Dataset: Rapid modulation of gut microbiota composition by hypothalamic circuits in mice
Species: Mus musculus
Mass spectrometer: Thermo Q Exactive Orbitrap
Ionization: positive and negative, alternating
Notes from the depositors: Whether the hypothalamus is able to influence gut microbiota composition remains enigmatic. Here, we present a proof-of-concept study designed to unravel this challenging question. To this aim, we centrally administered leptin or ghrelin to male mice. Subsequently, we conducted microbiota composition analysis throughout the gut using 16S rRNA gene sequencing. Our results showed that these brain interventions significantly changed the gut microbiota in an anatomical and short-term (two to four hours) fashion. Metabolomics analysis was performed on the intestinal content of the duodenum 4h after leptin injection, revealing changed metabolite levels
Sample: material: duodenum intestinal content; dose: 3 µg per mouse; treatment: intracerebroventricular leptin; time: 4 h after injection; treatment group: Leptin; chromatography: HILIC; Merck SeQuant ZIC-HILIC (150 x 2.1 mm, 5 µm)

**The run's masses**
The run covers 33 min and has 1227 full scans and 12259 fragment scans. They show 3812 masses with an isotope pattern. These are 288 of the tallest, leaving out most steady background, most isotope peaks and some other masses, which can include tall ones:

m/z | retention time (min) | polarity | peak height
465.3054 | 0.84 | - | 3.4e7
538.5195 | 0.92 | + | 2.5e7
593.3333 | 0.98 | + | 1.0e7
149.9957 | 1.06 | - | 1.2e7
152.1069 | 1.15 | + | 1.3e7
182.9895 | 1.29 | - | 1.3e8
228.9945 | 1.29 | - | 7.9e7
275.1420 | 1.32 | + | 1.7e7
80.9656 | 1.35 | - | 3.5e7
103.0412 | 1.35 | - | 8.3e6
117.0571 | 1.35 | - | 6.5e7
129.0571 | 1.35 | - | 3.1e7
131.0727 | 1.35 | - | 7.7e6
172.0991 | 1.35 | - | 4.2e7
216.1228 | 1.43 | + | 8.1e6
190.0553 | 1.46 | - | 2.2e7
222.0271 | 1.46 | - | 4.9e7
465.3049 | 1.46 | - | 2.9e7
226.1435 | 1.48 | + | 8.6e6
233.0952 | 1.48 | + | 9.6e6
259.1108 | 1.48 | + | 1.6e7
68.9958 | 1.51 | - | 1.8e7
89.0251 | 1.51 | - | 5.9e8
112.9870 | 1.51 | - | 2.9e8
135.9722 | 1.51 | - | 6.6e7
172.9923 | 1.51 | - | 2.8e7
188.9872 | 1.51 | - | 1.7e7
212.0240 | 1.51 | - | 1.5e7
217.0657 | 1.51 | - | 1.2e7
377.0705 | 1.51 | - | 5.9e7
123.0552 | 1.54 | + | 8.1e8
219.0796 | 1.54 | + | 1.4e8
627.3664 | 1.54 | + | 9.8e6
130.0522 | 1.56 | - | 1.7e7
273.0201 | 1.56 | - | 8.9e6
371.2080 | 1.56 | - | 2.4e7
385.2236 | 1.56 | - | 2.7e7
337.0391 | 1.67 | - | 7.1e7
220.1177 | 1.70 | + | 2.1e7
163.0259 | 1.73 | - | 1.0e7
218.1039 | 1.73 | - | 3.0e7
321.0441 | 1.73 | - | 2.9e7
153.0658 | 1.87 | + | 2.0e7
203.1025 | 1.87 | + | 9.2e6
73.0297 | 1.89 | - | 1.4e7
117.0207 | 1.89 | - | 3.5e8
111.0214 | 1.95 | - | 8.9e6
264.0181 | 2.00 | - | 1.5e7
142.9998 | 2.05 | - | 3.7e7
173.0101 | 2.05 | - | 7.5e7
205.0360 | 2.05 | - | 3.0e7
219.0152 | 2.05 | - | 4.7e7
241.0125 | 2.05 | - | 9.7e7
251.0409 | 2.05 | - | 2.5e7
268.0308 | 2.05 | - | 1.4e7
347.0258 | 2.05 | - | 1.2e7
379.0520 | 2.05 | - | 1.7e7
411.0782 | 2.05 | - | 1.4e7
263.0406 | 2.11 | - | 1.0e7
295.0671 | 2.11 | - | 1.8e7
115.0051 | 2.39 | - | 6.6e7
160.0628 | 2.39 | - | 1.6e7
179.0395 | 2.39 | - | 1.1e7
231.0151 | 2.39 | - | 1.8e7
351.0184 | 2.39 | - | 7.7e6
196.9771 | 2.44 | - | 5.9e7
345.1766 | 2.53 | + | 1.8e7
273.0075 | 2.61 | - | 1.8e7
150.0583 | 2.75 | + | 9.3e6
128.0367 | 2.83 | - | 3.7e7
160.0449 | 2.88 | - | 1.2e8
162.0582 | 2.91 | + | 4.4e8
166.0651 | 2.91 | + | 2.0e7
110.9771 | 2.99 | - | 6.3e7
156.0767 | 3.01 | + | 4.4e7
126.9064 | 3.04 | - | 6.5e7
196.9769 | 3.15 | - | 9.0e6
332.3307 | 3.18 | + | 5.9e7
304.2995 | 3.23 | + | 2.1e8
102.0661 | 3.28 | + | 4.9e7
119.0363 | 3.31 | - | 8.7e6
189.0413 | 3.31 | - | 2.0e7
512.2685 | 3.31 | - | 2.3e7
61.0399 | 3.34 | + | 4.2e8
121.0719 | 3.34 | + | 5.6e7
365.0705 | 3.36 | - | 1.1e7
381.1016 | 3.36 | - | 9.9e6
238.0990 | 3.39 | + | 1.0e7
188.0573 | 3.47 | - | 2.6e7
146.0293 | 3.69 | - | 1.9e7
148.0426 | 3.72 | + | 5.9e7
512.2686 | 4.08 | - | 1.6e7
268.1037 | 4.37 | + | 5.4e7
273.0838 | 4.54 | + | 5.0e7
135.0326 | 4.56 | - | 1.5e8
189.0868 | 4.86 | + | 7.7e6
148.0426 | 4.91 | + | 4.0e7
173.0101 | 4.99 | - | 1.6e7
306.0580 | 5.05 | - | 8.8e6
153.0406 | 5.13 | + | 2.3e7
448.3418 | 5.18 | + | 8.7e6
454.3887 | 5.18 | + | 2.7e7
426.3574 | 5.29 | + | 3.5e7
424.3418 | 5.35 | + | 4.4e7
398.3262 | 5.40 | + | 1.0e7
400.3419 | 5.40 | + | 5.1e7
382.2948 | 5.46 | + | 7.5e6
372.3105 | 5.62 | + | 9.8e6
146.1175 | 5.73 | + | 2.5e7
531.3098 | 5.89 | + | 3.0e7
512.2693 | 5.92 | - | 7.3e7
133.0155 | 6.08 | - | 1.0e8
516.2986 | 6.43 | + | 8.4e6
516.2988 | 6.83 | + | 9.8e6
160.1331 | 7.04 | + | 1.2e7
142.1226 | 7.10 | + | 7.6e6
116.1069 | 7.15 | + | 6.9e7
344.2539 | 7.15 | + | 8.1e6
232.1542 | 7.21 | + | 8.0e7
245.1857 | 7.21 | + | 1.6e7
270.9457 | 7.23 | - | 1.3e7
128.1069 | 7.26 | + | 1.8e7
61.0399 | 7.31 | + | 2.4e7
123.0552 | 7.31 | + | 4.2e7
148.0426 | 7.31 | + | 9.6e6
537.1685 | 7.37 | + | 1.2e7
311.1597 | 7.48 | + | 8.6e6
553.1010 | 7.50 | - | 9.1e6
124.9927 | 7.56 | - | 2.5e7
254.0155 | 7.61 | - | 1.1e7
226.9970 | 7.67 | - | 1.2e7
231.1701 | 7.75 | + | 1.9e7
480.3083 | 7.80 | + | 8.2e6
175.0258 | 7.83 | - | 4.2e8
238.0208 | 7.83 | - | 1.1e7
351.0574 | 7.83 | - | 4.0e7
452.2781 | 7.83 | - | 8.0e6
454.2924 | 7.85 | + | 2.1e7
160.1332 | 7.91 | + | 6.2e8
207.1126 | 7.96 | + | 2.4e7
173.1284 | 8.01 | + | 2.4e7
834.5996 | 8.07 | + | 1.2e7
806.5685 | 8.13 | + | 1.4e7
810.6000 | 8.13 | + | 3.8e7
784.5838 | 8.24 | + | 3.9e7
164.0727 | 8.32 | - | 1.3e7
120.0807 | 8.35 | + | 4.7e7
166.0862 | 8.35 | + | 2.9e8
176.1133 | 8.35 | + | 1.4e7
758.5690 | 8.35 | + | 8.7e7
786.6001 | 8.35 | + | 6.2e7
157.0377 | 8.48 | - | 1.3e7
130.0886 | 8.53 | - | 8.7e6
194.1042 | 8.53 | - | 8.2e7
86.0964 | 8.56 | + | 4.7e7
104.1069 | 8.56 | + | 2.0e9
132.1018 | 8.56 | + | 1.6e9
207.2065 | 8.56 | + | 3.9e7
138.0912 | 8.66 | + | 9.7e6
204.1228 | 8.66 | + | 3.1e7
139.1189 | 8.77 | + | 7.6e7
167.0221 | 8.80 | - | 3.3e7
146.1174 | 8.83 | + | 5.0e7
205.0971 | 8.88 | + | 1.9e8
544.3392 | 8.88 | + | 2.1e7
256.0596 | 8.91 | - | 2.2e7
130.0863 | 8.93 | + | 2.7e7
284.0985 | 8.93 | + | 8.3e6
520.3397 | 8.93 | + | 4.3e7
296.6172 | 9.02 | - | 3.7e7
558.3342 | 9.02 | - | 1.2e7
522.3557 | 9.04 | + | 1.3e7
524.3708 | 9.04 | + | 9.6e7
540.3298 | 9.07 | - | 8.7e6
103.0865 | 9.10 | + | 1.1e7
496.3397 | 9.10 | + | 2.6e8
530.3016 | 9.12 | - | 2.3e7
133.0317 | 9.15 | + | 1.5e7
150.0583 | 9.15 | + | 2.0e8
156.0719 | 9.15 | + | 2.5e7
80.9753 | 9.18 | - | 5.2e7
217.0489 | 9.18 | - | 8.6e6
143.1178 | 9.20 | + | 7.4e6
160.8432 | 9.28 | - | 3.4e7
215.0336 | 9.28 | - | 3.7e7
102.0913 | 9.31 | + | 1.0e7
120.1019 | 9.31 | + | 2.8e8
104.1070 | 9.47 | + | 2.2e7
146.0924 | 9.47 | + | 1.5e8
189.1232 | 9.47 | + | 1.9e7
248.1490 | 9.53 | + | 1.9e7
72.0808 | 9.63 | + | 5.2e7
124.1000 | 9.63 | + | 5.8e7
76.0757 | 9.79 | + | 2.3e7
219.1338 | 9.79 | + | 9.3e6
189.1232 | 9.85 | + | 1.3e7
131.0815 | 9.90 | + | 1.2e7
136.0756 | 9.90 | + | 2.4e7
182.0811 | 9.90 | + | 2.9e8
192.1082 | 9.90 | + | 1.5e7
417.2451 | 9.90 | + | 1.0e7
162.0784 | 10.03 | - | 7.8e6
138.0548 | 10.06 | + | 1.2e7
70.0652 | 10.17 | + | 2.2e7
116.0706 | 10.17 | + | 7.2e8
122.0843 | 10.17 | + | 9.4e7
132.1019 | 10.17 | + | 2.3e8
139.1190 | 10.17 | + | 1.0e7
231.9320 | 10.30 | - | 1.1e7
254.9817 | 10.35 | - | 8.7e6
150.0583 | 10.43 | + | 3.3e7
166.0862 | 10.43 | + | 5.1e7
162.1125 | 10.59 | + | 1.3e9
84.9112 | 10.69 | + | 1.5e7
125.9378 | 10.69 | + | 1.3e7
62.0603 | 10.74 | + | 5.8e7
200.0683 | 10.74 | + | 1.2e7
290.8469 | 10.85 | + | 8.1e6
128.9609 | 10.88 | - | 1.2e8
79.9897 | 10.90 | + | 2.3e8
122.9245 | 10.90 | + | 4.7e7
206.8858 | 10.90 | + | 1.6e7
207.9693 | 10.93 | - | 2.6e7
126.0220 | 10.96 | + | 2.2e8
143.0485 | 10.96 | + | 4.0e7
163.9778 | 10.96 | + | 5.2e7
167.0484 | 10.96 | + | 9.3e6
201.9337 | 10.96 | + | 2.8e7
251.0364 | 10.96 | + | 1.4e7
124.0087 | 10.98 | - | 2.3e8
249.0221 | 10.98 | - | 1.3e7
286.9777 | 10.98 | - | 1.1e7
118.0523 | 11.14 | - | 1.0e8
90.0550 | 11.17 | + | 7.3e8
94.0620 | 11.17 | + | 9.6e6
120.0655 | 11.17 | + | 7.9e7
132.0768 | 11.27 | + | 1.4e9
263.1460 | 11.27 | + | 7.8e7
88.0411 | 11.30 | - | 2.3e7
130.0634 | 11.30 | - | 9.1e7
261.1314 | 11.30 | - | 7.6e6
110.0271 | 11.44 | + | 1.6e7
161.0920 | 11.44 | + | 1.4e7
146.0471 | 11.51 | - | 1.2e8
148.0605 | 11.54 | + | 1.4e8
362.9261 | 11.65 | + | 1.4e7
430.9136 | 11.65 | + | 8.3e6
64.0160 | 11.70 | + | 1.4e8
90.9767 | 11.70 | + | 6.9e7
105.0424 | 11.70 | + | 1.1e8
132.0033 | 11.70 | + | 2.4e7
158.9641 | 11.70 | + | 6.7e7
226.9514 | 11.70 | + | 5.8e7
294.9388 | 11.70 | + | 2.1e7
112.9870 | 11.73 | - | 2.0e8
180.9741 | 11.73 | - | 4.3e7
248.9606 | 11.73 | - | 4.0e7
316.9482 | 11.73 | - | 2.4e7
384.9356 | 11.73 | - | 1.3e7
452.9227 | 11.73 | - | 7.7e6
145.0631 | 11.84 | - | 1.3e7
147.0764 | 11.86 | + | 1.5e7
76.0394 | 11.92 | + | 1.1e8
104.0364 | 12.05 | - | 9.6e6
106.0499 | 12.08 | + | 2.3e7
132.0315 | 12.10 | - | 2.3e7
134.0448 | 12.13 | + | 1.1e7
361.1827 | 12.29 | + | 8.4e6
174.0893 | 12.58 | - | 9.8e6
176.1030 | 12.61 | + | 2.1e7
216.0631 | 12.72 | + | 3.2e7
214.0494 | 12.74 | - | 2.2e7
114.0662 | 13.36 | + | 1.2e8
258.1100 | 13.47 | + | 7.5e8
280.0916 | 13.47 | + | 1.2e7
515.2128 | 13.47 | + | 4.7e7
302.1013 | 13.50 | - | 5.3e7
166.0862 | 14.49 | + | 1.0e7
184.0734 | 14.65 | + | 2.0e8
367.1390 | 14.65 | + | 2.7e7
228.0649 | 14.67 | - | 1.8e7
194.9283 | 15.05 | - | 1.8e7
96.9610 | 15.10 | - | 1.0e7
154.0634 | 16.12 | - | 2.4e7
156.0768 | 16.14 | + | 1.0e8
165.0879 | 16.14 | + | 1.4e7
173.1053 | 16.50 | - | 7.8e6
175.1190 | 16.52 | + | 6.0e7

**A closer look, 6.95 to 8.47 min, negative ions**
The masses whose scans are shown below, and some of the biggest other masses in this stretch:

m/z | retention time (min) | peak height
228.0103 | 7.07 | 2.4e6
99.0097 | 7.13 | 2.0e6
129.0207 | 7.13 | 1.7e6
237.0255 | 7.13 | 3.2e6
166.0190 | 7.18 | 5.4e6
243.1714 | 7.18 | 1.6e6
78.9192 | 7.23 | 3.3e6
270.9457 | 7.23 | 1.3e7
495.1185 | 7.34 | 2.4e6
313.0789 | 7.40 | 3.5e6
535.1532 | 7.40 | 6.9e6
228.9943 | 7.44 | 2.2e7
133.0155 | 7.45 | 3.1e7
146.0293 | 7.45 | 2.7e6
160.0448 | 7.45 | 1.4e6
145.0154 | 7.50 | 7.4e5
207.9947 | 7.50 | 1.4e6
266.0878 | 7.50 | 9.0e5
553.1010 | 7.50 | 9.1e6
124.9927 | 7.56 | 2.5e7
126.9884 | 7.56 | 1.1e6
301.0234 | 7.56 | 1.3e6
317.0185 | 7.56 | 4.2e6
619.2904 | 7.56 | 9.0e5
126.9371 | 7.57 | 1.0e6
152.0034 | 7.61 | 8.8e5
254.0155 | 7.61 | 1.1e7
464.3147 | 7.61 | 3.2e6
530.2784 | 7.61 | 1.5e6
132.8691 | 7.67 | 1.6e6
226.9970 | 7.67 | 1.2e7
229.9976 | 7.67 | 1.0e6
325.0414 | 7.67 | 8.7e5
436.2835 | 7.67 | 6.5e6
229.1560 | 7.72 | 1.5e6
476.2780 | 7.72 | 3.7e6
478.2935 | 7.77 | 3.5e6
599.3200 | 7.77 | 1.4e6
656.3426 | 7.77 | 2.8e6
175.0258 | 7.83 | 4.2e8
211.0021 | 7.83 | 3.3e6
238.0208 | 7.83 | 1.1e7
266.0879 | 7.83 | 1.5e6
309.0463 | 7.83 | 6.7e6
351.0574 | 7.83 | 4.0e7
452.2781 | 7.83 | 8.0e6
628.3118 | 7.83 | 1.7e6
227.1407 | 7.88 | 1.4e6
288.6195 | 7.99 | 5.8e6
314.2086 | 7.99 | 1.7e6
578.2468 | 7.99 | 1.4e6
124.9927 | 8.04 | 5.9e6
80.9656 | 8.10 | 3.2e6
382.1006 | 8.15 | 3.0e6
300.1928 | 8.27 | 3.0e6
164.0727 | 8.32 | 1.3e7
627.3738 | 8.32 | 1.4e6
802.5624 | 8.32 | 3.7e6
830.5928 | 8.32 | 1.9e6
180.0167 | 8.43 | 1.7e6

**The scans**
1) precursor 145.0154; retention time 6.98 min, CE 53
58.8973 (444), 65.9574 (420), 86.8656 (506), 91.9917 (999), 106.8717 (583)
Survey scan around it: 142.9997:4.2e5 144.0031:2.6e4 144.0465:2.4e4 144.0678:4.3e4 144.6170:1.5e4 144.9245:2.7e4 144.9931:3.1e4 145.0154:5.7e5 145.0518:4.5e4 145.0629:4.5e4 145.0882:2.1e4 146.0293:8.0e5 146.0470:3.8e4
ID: Reads as inorganic or metal-containing ion.

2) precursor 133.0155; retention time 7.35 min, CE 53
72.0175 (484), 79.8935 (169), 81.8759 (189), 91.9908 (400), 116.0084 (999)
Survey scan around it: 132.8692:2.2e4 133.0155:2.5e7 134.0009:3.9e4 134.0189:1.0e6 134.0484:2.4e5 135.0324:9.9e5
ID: Ion formula probably C5HN4O-. A better scan would help confirm this. Much of the strong signal is not assigned to this ion.

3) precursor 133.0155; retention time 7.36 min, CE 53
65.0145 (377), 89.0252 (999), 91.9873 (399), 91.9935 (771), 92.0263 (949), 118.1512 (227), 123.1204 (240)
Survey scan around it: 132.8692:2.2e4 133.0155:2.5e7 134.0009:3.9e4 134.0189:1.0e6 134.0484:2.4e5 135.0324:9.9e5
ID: Ion formula probably C5HN4O-. A better scan would help confirm this. Much of the strong signal is not assigned to this ion.

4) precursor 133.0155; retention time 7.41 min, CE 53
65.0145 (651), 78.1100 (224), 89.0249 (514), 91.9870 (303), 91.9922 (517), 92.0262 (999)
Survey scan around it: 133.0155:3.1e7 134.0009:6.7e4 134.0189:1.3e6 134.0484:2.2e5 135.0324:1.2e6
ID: Ion formula probably C5HN4O-. A better scan would help confirm this. Much of the strong signal is not assigned to this ion.

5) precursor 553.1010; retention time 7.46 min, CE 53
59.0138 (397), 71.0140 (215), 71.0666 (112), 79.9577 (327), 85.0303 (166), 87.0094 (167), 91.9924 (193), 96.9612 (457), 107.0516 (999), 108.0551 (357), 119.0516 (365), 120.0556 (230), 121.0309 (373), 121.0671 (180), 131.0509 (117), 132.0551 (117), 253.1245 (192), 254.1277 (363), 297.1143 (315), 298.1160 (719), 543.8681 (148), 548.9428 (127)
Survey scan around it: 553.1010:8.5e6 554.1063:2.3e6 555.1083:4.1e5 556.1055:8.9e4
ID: Peaks explained: 96.9612 HO4S-, 59.0138 C2H3O2-. Ion formula probably C24H25O13S-.

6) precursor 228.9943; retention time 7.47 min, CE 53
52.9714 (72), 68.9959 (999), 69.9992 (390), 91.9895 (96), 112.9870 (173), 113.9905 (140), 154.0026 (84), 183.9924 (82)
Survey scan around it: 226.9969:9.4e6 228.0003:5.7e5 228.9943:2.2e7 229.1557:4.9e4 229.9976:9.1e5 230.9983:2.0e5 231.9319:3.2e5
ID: Composition C4H3F6O4-; not identified further. Likely class: Organooxygen compounds. A better scan would help confirm this.

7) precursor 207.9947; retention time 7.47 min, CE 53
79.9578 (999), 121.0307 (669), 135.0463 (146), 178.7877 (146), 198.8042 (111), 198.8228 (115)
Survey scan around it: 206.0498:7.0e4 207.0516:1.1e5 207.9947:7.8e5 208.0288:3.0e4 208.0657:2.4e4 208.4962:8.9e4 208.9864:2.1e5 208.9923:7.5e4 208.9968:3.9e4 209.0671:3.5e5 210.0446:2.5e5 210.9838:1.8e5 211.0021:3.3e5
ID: Reads as multiply charged ion. Another ion of the same compound would help confirm this.

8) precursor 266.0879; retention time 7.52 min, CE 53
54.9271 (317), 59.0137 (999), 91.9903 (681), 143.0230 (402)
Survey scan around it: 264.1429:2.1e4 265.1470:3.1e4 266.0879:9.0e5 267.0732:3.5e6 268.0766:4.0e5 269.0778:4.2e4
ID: Composition C9H16NO8-; not identified further. Likely class: Organooxygen compounds. A better scan would help confirm this.

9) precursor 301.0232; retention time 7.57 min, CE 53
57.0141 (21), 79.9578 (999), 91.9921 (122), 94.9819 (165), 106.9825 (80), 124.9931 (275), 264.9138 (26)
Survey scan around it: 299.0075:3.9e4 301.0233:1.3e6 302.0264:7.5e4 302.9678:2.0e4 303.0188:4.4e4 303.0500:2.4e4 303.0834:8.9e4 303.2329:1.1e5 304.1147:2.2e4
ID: Ranked ion formulas (unconfirmed): C8H13O10S- 0.11. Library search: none.

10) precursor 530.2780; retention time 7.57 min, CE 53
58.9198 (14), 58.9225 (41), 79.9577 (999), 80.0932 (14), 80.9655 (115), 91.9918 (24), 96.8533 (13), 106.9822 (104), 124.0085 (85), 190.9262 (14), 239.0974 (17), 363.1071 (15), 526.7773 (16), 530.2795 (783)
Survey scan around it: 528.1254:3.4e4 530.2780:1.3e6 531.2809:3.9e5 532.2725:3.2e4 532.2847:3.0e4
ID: Ranked ion formulas (unconfirmed): C26H44NO8S- 0.11. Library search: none.

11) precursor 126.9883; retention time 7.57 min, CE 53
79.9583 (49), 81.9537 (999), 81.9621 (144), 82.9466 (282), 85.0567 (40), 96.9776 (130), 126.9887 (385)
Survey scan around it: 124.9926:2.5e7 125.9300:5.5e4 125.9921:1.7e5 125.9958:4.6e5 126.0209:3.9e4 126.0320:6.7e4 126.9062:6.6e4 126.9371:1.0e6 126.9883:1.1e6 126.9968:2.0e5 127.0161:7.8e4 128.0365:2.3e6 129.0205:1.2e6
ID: Reads as inorganic or metal-containing ion. The spectrum may be mixed.

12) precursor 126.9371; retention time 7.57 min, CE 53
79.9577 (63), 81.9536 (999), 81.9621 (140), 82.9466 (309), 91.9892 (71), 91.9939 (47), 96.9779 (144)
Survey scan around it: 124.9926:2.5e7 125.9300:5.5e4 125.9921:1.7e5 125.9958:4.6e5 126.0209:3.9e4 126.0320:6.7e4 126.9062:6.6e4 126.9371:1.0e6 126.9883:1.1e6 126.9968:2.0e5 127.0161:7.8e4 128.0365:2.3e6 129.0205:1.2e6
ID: Reads as inorganic or metal-containing ion. The spectrum may be mixed.

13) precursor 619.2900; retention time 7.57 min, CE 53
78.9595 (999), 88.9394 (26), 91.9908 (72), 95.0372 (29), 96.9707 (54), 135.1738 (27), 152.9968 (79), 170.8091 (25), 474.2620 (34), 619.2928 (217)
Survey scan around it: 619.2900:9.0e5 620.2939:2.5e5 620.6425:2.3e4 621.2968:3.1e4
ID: Fragment formulas: 152.9968 C3H6O5P-, 78.9595 O3P-. A weak lead: LPI 20:4, C29H49O12P, [M-H]-.

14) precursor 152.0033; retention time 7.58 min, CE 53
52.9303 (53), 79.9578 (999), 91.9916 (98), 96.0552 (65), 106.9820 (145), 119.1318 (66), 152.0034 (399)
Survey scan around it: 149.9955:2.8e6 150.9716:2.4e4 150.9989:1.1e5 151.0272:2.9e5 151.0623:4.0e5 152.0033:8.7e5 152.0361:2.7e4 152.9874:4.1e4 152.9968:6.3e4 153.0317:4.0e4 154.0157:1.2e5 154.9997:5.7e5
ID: Reads as inorganic or metal-containing ion.

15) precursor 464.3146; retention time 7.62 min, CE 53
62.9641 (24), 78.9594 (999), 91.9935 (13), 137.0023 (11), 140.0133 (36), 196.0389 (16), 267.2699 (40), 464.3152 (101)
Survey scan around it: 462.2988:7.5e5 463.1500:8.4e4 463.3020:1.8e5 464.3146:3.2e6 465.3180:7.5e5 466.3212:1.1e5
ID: Assigned ions: 267.2699 C18H35O-, 78.9594 O3P-. Ion C23H47NO6P-, likely [M-H]- of C23H48NO6P; structure open.

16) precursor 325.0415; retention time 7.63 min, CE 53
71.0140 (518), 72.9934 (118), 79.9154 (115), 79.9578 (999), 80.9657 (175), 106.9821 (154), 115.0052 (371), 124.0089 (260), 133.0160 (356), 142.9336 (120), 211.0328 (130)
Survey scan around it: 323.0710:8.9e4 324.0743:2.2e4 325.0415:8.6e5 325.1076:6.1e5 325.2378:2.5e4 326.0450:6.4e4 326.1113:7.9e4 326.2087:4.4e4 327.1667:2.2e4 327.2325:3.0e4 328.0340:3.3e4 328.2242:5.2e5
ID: Low-mass fragments fit 72.9934 C2HO3-, 71.0140 C3H3O2-. No formula scored well. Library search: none.

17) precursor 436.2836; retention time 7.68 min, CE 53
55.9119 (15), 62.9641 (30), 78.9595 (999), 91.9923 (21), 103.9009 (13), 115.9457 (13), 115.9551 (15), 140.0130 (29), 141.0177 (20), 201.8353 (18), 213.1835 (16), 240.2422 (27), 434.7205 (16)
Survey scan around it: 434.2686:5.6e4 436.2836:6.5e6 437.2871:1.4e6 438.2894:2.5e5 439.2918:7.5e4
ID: Ion formula probably C21H43NO6P-. A better scan would help confirm this.

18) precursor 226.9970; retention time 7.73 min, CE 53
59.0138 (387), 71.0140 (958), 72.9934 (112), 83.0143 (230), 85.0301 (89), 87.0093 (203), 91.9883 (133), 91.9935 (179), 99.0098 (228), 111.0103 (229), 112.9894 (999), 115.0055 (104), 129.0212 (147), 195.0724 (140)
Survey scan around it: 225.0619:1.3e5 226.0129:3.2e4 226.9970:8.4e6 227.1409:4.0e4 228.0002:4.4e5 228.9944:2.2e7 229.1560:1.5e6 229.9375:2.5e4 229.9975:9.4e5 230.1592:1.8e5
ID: Precursor loses H3PO4 to 129.0212. Low-mass fragments fit 87.0093 C3H3O3-, 83.0143 C4H3O2-, 72.9934 C2HO3-, 71.0140 C3H3O2-, 59.0138 C2H3O2-. No formula scored well. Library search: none.

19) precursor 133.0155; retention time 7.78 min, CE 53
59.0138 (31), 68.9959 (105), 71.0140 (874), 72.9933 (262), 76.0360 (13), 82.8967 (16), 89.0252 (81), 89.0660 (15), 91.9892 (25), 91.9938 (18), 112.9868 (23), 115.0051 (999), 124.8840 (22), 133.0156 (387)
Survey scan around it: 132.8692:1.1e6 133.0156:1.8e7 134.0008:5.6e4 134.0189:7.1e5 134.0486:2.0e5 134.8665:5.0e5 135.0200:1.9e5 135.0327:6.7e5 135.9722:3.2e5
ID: Precursor loses H2O to 115.0051, C2H4O2 to 72.9933. Low-mass fragments fit 72.9933 C2HO3-, 71.0140 C3H3O2-. No formula scored well. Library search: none.

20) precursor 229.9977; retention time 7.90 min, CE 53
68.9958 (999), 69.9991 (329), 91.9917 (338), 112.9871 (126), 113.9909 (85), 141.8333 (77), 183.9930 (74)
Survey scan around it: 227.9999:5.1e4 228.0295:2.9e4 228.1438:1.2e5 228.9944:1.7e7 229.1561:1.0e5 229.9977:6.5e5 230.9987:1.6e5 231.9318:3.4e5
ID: Ion formula probably C4H3F6O4-. The selected precursor is its M+1 isotope peak.

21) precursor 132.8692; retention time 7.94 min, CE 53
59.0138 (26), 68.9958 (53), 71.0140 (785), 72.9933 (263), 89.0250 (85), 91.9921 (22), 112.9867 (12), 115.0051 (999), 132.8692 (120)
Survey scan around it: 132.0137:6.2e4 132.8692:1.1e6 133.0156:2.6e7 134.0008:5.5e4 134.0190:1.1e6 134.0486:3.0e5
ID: No formula scored well. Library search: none. The spectrum may be mixed.

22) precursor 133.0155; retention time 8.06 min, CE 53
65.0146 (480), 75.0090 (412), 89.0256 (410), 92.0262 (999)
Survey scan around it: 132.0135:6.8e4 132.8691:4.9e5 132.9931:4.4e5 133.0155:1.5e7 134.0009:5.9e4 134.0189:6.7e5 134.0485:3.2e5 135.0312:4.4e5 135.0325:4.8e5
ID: Ion formula probably C5HN4O-. Much of the strong signal is not assigned to this ion.

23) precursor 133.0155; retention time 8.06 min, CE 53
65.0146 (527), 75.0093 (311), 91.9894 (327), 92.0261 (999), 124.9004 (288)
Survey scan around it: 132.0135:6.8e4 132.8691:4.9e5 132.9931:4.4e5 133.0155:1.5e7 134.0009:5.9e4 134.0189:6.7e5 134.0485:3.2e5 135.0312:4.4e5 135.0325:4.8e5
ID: Ion formula probably C5HN4O-. A better scan would help confirm this. Much of the strong signal is not assigned to this ion.

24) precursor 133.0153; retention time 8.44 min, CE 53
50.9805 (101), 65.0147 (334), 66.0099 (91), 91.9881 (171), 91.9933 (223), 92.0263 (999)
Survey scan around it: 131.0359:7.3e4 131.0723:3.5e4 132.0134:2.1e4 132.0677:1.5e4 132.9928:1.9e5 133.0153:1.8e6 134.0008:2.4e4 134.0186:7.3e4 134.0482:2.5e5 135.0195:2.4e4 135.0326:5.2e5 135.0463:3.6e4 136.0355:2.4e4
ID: Ion formula probably C5HN4O-. A better scan would help confirm this. Much of the strong signal is not assigned to this ion.

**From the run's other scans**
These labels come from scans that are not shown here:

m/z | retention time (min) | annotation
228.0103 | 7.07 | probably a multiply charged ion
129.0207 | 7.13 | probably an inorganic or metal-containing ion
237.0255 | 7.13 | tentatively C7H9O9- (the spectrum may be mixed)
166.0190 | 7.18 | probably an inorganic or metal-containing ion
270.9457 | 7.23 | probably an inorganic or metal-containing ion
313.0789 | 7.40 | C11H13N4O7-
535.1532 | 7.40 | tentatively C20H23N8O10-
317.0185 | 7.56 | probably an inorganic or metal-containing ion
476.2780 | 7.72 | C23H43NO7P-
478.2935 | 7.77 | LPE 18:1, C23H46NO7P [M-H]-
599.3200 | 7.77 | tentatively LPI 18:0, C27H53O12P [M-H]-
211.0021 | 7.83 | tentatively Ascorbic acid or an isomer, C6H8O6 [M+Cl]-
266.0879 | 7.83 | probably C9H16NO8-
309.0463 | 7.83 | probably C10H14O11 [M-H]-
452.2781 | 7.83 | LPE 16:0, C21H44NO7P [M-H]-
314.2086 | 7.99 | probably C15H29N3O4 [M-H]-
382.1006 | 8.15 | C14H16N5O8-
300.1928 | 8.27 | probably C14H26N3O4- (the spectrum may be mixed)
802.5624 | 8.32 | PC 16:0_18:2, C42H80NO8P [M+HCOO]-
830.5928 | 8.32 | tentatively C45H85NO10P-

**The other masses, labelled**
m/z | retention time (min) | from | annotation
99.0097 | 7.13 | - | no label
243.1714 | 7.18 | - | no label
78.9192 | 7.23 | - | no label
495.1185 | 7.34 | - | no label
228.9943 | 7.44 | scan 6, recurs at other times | probably C4H3F6O4- (perhaps background, or a peak's tail)
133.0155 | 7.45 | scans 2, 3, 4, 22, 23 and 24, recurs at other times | tentatively C5HN4O- (the spectrum may be mixed) (perhaps background, or a peak's tail)
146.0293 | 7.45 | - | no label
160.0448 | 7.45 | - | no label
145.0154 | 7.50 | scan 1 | probably an inorganic or metal-containing ion
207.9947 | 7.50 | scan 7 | probably a multiply charged ion
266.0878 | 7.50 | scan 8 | probably C9H16NO8-
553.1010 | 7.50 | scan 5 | tentatively C24H25O13S-
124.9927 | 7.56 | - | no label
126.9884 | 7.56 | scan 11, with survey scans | probably an isotope peak of 124.9927
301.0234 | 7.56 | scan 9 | no label
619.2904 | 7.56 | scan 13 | tentatively LPI 20:4, C29H49O12P [M-H]-
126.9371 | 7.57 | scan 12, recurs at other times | probably an inorganic or metal-containing ion (perhaps background, or a peak's tail)
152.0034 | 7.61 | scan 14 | probably an inorganic or metal-containing ion
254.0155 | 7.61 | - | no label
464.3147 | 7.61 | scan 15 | probably C23H48NO6P [M-H]-
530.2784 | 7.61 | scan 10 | no label
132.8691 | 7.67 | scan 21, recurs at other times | no label (perhaps background, or a peak's tail)
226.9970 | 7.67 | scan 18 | no label
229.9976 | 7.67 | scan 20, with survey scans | probably an isotope peak of 226.9970
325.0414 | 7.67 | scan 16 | no label
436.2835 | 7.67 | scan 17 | tentatively C21H43NO6P-
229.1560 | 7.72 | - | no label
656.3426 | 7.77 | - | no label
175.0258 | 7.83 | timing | probably [M-H]- of the molecule that gives 211.0021 (tentatively Ascorbic acid or an isomer)
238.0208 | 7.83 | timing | probably [M+NO3]- of the molecule that gives 211.0021 (tentatively Ascorbic acid or an isomer)
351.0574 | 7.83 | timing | probably [2M-H]- of the molecule that gives 211.0021 (tentatively Ascorbic acid or an isomer)
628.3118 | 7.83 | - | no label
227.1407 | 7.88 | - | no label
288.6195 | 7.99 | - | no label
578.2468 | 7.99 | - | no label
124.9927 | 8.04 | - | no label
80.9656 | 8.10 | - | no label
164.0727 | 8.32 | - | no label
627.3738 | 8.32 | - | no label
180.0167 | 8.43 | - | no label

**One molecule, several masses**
- At 7.83 min, 4 masses probably come from one molecule, tentatively Ascorbic acid or an isomer (C6H8O6): 211.0021 [M+Cl]-, 175.0258 [M-H]-, 238.0208 [M+NO3]- and 351.0574 [2M-H]-.